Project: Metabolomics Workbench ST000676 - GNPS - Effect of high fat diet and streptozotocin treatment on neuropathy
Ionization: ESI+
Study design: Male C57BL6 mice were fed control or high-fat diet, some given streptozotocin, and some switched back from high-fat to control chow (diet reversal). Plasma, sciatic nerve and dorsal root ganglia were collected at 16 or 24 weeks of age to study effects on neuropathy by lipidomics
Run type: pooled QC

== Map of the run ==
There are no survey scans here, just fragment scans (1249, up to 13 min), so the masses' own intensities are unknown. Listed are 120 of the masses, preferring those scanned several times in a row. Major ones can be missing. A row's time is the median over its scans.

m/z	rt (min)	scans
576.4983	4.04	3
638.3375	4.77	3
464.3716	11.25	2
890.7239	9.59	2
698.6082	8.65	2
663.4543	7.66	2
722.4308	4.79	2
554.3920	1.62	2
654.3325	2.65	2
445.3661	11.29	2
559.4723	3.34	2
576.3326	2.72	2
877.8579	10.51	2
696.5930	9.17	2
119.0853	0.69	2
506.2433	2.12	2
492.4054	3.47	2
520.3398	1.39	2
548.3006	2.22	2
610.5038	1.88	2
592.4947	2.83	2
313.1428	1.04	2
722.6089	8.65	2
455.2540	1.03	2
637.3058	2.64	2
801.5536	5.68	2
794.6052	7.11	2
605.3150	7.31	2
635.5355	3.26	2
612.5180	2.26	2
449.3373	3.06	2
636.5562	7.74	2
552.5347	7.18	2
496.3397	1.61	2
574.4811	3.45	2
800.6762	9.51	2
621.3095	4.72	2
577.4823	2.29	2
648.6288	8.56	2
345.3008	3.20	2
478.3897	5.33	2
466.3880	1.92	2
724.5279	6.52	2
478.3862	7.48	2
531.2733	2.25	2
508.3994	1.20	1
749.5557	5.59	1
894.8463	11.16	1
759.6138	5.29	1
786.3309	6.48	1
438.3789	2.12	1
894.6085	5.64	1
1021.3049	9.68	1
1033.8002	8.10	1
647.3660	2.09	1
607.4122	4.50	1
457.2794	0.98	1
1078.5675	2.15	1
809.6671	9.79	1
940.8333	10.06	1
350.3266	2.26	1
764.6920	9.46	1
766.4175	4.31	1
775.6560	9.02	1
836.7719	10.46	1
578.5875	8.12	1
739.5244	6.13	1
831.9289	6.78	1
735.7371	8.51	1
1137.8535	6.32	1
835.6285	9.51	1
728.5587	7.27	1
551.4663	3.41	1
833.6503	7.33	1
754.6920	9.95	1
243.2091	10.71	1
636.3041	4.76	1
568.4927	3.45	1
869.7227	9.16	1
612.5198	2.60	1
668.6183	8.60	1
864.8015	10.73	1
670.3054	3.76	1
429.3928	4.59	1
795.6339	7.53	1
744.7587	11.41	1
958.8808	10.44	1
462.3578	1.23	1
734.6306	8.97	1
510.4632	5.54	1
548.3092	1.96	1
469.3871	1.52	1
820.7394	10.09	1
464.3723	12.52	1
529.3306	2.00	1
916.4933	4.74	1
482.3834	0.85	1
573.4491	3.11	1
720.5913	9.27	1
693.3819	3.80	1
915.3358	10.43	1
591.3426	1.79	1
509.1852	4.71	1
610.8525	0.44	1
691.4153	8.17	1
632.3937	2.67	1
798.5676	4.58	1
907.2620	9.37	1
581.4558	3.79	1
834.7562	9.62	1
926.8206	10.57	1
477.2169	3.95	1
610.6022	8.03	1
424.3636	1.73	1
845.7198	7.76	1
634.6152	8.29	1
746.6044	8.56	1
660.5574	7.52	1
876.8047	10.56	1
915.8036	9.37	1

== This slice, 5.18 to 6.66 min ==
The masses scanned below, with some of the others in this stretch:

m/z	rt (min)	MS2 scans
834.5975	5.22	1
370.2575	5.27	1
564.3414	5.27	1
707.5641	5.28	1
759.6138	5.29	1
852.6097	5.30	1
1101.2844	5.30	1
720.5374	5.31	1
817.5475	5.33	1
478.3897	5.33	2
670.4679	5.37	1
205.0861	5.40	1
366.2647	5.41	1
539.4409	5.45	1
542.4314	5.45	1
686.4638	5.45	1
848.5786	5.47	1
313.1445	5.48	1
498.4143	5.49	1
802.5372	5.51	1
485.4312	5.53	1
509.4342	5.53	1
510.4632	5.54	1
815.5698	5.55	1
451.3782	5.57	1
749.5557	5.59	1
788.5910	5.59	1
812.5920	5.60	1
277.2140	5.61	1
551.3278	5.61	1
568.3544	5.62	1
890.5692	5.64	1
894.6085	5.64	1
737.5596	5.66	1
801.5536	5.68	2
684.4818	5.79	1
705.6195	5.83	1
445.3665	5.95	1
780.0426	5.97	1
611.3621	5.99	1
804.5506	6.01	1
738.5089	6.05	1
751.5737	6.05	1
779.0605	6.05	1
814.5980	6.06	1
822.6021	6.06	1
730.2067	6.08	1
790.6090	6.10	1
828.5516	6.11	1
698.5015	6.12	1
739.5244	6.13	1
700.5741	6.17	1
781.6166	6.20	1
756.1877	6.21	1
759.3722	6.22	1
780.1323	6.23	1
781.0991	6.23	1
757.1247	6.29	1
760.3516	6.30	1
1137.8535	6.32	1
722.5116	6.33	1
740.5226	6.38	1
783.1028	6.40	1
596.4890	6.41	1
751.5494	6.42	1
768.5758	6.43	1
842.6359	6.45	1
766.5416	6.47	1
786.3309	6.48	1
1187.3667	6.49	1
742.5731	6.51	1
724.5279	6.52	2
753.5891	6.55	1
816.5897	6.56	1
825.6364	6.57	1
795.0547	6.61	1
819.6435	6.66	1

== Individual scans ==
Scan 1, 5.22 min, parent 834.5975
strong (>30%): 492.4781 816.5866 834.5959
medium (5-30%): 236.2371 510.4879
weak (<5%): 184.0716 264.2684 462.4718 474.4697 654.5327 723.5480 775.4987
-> A weak lead: Hex2Cer 32:1;O2, C44H83NO13, [M+H]+. Confidence 0.57.
Fragment ions: 834.5959 precursor; 816.5866 C44H82NO12+ (loss of H2O); 510.4879 C32H64NO3+; 492.4781 C32H62NO2+; 474.4697 C32H60NO+; 264.2684 C18H34N+; 236.2371 C16H30N+

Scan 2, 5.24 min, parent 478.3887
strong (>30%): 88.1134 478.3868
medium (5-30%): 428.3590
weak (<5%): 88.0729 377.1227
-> Best ion formula, uncertain: C29H52NO4+. A better scan would help confirm this.

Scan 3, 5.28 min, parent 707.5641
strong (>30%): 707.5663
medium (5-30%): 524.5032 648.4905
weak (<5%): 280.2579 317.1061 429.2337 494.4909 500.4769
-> Best ion formula, uncertain: C38H78N2O7P+. What was isolated is the M+2 isotope of that ion.

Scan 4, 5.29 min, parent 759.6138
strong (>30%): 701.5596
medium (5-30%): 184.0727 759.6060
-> Best ion formula, uncertain: C44H85N2NaO4P+. A better scan would help confirm this. Confidence 0.71.
Fragment ions: 759.6060 precursor; 701.5596 C42H79NaO4P+ (loss of C2H6N2)

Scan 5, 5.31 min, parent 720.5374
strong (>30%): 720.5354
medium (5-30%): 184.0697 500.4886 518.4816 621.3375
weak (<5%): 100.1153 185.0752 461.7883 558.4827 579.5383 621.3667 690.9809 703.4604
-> Best ion formula, uncertain: C39H77NO8P+. What was isolated is the M+2 isotope of that ion.

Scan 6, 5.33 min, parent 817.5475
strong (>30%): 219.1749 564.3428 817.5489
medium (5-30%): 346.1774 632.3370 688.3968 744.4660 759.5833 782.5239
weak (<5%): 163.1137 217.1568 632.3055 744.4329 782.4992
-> Likely formula C48H69N3O7 ([M+NH4]+, ion C48H73N4O7+). Confidence 0.72.
Structure candidates for C48H69N3O7 [M+NH4]+, most likely first: 0.12 CC(C)(C)c1cc(Cn2c(=O)n(Cc3cc(C(C)(C)C)c(O)c(C(C)(C)C)c3)c(=O)n(C(O)c3cc(C(C)(C)C)c(O)c(C(C)(C)C)c3)c2=O)cc(C(C)(C)C)c1O (in silico); 0.04 CC(C)(C)c1cc(Cn2c(=O)n(Cc3cc(C(C)(C)C)c(O)c(C(C)(C)C)c3)c(=O)n(Cc3cc(C(C)(C)C)c(O)c(C(C)(C)CO)c3)c2=O)cc(C(C)(C)C)c1O (in silico); 0.84 not listed
Fragment ions: 817.5489 precursor; 744.4660 C45H64N2O7+•; 688.3968 C40H54N3O7+; 564.3428 C33H46N3O5+; 219.1749 C15H23O+

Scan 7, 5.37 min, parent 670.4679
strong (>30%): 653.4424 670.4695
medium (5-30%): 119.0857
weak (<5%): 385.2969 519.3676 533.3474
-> Likely formula C40H60O7 ([M+NH4]+, ion C40H64NO7+). Confidence 0.79.
Fragment ions: 670.4695 precursor; 653.4424 C40H61O7+ (loss of NH3); 519.3676 C31H51O6+; 119.0857 C9H11+

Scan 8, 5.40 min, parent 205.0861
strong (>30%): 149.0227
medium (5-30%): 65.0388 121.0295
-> Ion formula C12H13O3+; adduct and structure open. Confidence 1.00.
Structure candidates, most likely first: 0.27 Monobutyl phthalate, CCCCOC(=O)c1ccccc1C(=O)O as [M+H-H2O]+; 0.03 4-acetyl-2-prop-2-enoxybenzaldehyde, C=CCOc1cc(C(C)=O)ccc1C=O as [M+H]+; 0.70 not listed
Fragment ions: 149.0227 C8H5O3+ (loss of C4H8); 65.0388 C5H5+

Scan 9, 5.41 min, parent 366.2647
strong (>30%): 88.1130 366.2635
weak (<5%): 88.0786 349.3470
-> Best ion formula, uncertain: C21H36NO4+. A better scan would help confirm this. Confidence 0.74.
Fragment ions: 366.2635 precursor; 88.1130 C5H14N+

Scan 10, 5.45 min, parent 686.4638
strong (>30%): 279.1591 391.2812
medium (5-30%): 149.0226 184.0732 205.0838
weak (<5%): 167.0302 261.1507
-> Best ion formula, uncertain: C40H64NO8+. Another ion of the same compound would help confirm this.

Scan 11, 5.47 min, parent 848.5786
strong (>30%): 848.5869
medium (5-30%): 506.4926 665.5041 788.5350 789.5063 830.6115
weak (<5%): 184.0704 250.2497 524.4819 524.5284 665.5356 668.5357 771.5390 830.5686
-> Neutral losses: H2O to 830.5686, C3H9N to 789.5063. No confident formula. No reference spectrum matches.

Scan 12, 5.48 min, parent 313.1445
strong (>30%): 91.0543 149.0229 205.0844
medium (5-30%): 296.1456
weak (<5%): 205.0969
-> Likely Benzyl butyl phthalate, CCCCOC(=O)c1ccccc1C(=O)OCc1ccccc1 or a close isomer (C19H20O4, [M+H]+). Confidence 0.72.
Fragment ions: 149.0229 C8H5O3+; 91.0543 C7H7+

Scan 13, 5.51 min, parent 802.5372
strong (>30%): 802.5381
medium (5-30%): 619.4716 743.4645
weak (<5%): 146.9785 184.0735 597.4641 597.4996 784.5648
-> Likely the lipid PC 36:5 (C44H78NO8P, [M+Na]+). Confidence 0.85.
Fragment ions: 802.5381 precursor; 743.4645 C41H69NaO8P+ (loss of C3H9N)

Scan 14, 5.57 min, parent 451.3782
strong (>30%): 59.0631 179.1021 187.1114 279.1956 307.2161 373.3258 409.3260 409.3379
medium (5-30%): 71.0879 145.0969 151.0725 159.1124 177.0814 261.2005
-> Fragments with one fitting formula: 145.0969 C6H13N2O2+. No confident formula. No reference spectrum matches.

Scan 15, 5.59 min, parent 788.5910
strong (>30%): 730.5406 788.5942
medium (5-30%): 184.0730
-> Best ion formula, uncertain: C42H83N3O8P+. Confidence 0.58.
Structure candidates for C42H82N3O8P [M+H]+, most likely first: 0.14 CCCCCCCCCCCCCCCC(=O)OCC(COP(=O)([O-])OCC[N+](C)(C)C)OC(=O)CCCCCCCCCCCCC1(CCCC)N=N1; 0.05 CCCCCCCCCCCCCCCCCC(=O)OCC(COP(=O)([O-])OCC[N+](C)(C)C)OC(=O)CCCCCCCCCCC1(CCCC)N=N1; 0.03 CCCCCCCCCCCCCCCCCC(=O)OCC(COP(=O)([O-])OCC[N+](C)(C)C)OC(=O)CCCCC1(CCCCCCCCCC)N=N1; 0.78 not listed
Fragment ions: 788.5942 precursor; 730.5406 C40H77NO8P+ (loss of C2H6N2); 184.0730 C5H15NO4P+

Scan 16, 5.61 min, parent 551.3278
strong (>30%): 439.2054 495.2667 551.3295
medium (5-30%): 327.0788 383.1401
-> Tentatively bis(2,4-ditert-butylphenyl) phenyl phosphate, CC(C)(C)c1ccc(OP(=O)(Oc2ccccc2)Oc2ccc(C(C)(C)C)cc2C(C)(C)C)c(C(C)(C)C)c1 (C34H47O4P, [M+H]+). Confidence 0.55. Likely class: Organic phosphoric acids and derivatives.
Structure candidates for C34H47O4P [M+H]+, most likely first: 0.55 bis(2,4-ditert-butylphenyl) phenyl phosphate, CC(C)(C)c1ccc(OP(=O)(Oc2ccccc2)Oc2ccc(C(C)(C)C)cc2C(C)(C)C)c(C(C)(C)C)c1; 0.45 not listed
Fragment ions: 551.3295 precursor; 495.2667 C30H40O4P+ (loss of C4H8); 439.2054 C26H32O4P+; 383.1401 C22H24O4P+; 327.0788 C18H16O4P+

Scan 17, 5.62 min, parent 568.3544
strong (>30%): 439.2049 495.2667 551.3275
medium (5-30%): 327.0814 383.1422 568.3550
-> Comes out with scan 16, and together they fit one molecule, C34H47O4P, as [M+H]+ there and [M+NH4]+ here. So this ion is probably C34H51NO4P+.
Structure candidates for C34H47O4P [M+NH4]+, most likely first: 0.22 bis(2,4-ditert-butylphenyl) phenyl phosphate, CC(C)(C)c1ccc(OP(=O)(Oc2ccccc2)Oc2ccc(C(C)(C)C)cc2C(C)(C)C)c(C(C)(C)C)c1; 0.12 CC(C)(C)c1ccc(OP(=O)(Oc2ccc(C(C)(C)C)cc2)Oc2ccc(C(C)(C)C)cc2C(C)(C)C)cc1 (in silico); 0.66 not listed
Fragment ions: 568.3550 precursor; 551.3275 C34H48O4P+ (loss of NH3); 495.2667 C30H40O4P+ (loss of C4H11N); 439.2049 C26H32O4P+; 383.1422 C22H24O4P+

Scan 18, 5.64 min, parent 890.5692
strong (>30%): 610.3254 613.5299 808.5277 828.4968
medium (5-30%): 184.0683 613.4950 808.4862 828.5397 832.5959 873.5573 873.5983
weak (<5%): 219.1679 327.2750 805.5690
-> Best ion formula, uncertain: C46H85NO13P+. A better scan would help confirm this. Confidence 0.70.
Fragment ions: 828.5397 C44H79NO11P+ (loss of C2H6O2); 828.4968 C43H75NO12P+; 808.5277 C45H77O10P+•; 808.4862 C44H73O11P+•; 613.5299 C37H74O4P+

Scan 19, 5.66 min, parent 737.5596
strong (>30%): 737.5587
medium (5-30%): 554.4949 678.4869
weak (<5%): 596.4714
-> Likely formula C40H79N2O6P ([M+Na]+, ion C40H79N2NaO6P+). Confidence 0.99.
Fragment ions: 737.5587 precursor; 678.4869 C37H70NNaO6P+ (loss of C3H9N)

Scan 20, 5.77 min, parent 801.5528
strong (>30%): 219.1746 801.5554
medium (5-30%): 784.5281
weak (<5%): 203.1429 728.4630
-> Tentatively Irganox 3114, CC(C)(C)c1cc(Cn2c(=O)n(Cc3cc(C(C)(C)C)c(O)c(C(C)(C)C)c3)c(=O)n(Cc3cc(C(C)(C)C)c(O)c(C(C)(C)C)c3)c2=O)cc(C(C)(C)C)c1O (C48H69N3O6, [M+NH4]+). Confidence 0.65.
Structure candidates for C48H69N3O6 [M+NH4]+, most likely first: 0.65 Irganox 3114, CC(C)(C)c1cc(Cn2c(=O)n(Cc3cc(C(C)(C)C)c(O)c(C(C)(C)C)c3)c(=O)n(Cc3cc(C(C)(C)C)c(O)c(C(C)(C)C)c3)c2=O)cc(C(C)(C)C)c1O; 0.35 not listed
Fragment ions: 801.5554 precursor; 784.5281 C48H70N3O6+ (loss of NH3); 219.1746 C15H23O+

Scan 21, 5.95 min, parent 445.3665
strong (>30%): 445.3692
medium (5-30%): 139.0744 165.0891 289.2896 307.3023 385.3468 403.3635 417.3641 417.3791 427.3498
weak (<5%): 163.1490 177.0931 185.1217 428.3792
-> Best ion formula, uncertain: C29H49O3+. A better scan would help confirm this.

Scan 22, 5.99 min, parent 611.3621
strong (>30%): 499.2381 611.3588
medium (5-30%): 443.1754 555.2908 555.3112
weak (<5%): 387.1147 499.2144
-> Likely formula C28H52N4O9 ([M+Na]+, ion C28H52N4NaO9+). Confidence 0.83.
Structure candidates for C28H52N4O9 [M+Na]+, most likely first: 0.19 CC(C)(C)OC(=O)CN1CCN(CC(=O)O)CC[N+]([O-])(CC(=O)OC(C)(C)C)CCN(CC(=O)OC(C)(C)C)CC1 (in silico); 0.81 not listed
Fragment ions: 611.3588 precursor; 555.3112 C25H46N3NaO9+•; 499.2381 C20H36N4NaO9+; 443.1754 C16H28N4NaO9+

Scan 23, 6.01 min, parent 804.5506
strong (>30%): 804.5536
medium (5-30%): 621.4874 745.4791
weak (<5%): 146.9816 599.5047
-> Likely formula C44H80NO8P ([M+Na]+, ion C44H80NNaO8P+). Confidence 0.74.
Fragment ions: 804.5536 precursor; 745.4791 C41H71NaO8P+ (loss of C3H9N); 599.5047 C39H67O4+; 146.9816 C2H5NaO4P+

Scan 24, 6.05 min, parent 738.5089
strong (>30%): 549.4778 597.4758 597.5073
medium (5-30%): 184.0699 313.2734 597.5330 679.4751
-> Ion formula C41H73NO8P+; adduct and structure open. Confidence 0.93. Likely class: Glycerophospholipids. A better scan would help confirm this.
Fragment ions: 313.2734 C19H37O3+

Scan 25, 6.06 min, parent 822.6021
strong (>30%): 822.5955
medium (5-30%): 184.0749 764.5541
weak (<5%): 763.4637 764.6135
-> Likely formula C47H84NO8P ([M+H]+, ion C47H85NO8P+). Confidence 0.72. Likely class: Glycerophospholipids. A better scan would help confirm this.
Fragment ions: 822.5955 precursor; 764.5541 C44H79NO7P+ (loss of C3H6O); 184.0749 C12H10NO+

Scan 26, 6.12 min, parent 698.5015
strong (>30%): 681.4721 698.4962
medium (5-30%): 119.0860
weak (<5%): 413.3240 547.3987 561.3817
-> Best ion formula, uncertain: C42H68NO7+. Confidence 0.58.
Structure candidates for C42H64O7 [M+NH4]+, most likely first: 0.14 CCCCCCCCCCCCCCCCCC(=O)OCC(O)C1OC(c2ccc(C)c(C)c2)OC2COC(c3ccc(C)c(C)c3)OC21; 0.86 not listed
Fragment ions: 698.4962 precursor; 681.4721 C42H65O7+ (loss of NH3); 119.0860 C9H11+

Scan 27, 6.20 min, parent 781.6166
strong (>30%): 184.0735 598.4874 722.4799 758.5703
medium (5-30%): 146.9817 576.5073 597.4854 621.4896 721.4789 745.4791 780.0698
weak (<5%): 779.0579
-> [M+H]+ of SM 40:4;O2, C45H85N2O6P.

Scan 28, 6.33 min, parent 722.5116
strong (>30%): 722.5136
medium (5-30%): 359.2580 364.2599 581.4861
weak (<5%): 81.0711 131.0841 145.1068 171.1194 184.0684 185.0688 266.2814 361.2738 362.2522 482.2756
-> Ion formula C41H73NO7P+; adduct and structure open. Confidence 1.00. Likely class: Glycerophospholipids.
Fragment ions: 722.5136 precursor; 364.2599 C18H39NO4P+; 359.2580 C23H35O3+

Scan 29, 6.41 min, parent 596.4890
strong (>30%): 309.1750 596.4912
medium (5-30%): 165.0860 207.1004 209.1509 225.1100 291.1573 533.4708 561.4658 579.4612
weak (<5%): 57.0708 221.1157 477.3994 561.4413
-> Likely formula C35H62O6 ([M+NH4]+, ion C35H66NO6+).

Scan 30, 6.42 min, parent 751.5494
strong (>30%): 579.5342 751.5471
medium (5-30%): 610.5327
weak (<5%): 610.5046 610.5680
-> Best ion formula, uncertain: C40H80O10P+.
Fragment ions: 751.5471 precursor; 579.5342 C37H71O4+

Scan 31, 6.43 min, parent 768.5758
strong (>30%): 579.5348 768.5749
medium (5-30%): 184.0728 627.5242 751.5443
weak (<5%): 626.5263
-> Fragments are those of a phosphatidylglycerol (or its isomer BMP). Mass fits PG 34:0, C40H79O10P, as [M+NH4]+.
Fragment ions: 768.5749 precursor; 751.5443 C40H80O10P+ (loss of NH3); 579.5348 C37H71O4+

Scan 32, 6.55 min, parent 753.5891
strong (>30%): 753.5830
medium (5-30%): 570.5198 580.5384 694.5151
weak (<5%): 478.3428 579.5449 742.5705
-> Likely formula C41H83N2O6P ([M+Na]+, ion C41H83N2NaO6P+). Confidence 0.86. Likely class: Sphingolipids.
Fragment ions: 753.5830 precursor; 694.5151 C38H74NNaO6P+ (loss of C3H9N); 570.5198 C36H69NNaO2+; 478.3428 C26H50NNaO3P+

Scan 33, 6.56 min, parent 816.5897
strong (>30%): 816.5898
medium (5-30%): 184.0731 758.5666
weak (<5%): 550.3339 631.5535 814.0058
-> Best ion formula, uncertain: C46H84NNaO7P+. A better scan would help confirm this.

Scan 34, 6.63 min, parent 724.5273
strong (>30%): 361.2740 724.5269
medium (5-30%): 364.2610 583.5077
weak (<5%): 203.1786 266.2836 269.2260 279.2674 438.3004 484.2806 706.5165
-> A weak lead: PE O-36:5, C41H74NO7P, [M+H]+. Confidence 0.59.
Fragment ions: 724.5269 precursor; 706.5165 C41H73NO6P+ (loss of H2O); 583.5077 C39H67O3+; 484.2806 C25H43NO6P+; 364.2610 C18H39NO4P+; 361.2740 C23H37O3+; 279.2674 C19H35O+; 266.2836 C18H36N+; 203.1786 C15H23+

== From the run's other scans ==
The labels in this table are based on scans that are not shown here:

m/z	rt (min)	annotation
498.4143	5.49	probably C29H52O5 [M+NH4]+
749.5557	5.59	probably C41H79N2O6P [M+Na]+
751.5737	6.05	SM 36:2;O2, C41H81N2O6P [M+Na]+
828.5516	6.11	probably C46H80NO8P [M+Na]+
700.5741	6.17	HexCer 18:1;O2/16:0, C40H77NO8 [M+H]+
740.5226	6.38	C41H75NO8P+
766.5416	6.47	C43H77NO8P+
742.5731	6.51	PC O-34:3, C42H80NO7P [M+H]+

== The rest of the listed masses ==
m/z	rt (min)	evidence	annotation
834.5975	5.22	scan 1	tentatively Hex2Cer 32:1;O2, C44H83NO13 [M+H]+
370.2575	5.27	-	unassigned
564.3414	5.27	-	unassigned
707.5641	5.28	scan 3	perhaps an isotope peak of C38H78N2O7P+
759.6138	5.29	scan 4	tentatively C44H85N2NaO4P+
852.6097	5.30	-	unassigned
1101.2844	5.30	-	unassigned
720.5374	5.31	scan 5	perhaps an isotope peak of C39H77NO8P+
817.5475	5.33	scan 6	probably C48H69N3O7 [M+NH4]+
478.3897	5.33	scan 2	tentatively C29H52NO4+
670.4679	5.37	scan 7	probably C40H60O7 [M+NH4]+
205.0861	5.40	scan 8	C12H13O3+
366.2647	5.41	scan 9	tentatively C21H36NO4+
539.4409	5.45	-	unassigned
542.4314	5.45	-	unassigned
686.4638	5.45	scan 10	tentatively C40H64NO8+
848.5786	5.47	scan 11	unassigned
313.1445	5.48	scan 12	likely Benzyl butyl phthalate or an isomer, C19H20O4 [M+H]+, usually a lab contaminant
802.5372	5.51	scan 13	likely PC 36:5, C44H78NO8P [M+Na]+
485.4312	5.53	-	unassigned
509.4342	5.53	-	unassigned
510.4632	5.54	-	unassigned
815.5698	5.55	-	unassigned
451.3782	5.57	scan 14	unassigned
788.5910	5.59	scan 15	tentatively C42H83N3O8P+
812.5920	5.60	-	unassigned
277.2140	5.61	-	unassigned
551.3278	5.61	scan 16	tentatively bis(2,4-ditert-butylphenyl) phenyl phosphate, C34H47O4P [M+H]+, usually a lab contaminant
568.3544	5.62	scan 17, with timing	probably [M+NH4]+ of the molecule that gives 551.3278 (tentatively bis(2,4-ditert-butylphenyl) phenyl phosphate), usually a lab contaminant
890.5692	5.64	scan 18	tentatively C46H85NO13P+
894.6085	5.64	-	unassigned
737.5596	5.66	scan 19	probably C40H79N2O6P [M+Na]+
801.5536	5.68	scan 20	tentatively Irganox 3114, C48H69N3O6 [M+NH4]+, usually a lab contaminant
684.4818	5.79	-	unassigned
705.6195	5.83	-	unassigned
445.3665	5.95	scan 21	tentatively C29H49O3+
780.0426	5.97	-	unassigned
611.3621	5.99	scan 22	probably C28H52N4O9 [M+Na]+
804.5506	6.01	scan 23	probably C44H80NO8P [M+Na]+
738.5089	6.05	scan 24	probably C41H73NO8P+
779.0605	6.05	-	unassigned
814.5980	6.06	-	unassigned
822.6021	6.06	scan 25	probably C47H84NO8P [M+H]+
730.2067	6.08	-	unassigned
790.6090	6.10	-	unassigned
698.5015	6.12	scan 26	tentatively C42H68NO7+
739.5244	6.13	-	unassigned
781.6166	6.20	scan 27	likely SM 40:4;O2, C45H85N2O6P [M+H]+
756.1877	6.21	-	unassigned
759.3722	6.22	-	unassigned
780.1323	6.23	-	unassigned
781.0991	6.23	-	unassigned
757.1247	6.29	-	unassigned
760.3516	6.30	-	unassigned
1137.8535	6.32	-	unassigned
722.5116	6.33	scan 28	C41H73NO7P+
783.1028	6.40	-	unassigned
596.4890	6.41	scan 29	probably C35H62O6 [M+NH4]+
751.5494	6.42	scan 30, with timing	probably [M+H]+ of the molecule that gives 768.5758 (PG 34:0 or its isomer BMP)
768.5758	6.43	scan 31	PG 34:0 or its isomer BMP, C40H79O10P [M+NH4]+
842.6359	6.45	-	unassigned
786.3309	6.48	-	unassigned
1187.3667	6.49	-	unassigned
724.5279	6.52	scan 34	tentatively PE O-36:5, C41H74NO7P [M+H]+
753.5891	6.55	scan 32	probably C41H83N2O6P [M+Na]+
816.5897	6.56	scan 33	tentatively C46H84NNaO7P+
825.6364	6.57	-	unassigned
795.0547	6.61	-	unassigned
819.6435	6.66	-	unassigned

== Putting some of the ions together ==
- At 5.61 min, 2 masses probably come from one molecule, tentatively bis(2,4-ditert-butylphenyl) phenyl phosphate (C34H47O4P), usually a lab contaminant: 551.3278 [M+H]+ and 568.3544 [M+NH4]+.
- At 6.43 min, 2 masses probably come from one molecule, PG 34:0 or its isomer BMP (C40H79O10P): 768.5758 [M+NH4]+ and 751.5494 [M+H]+.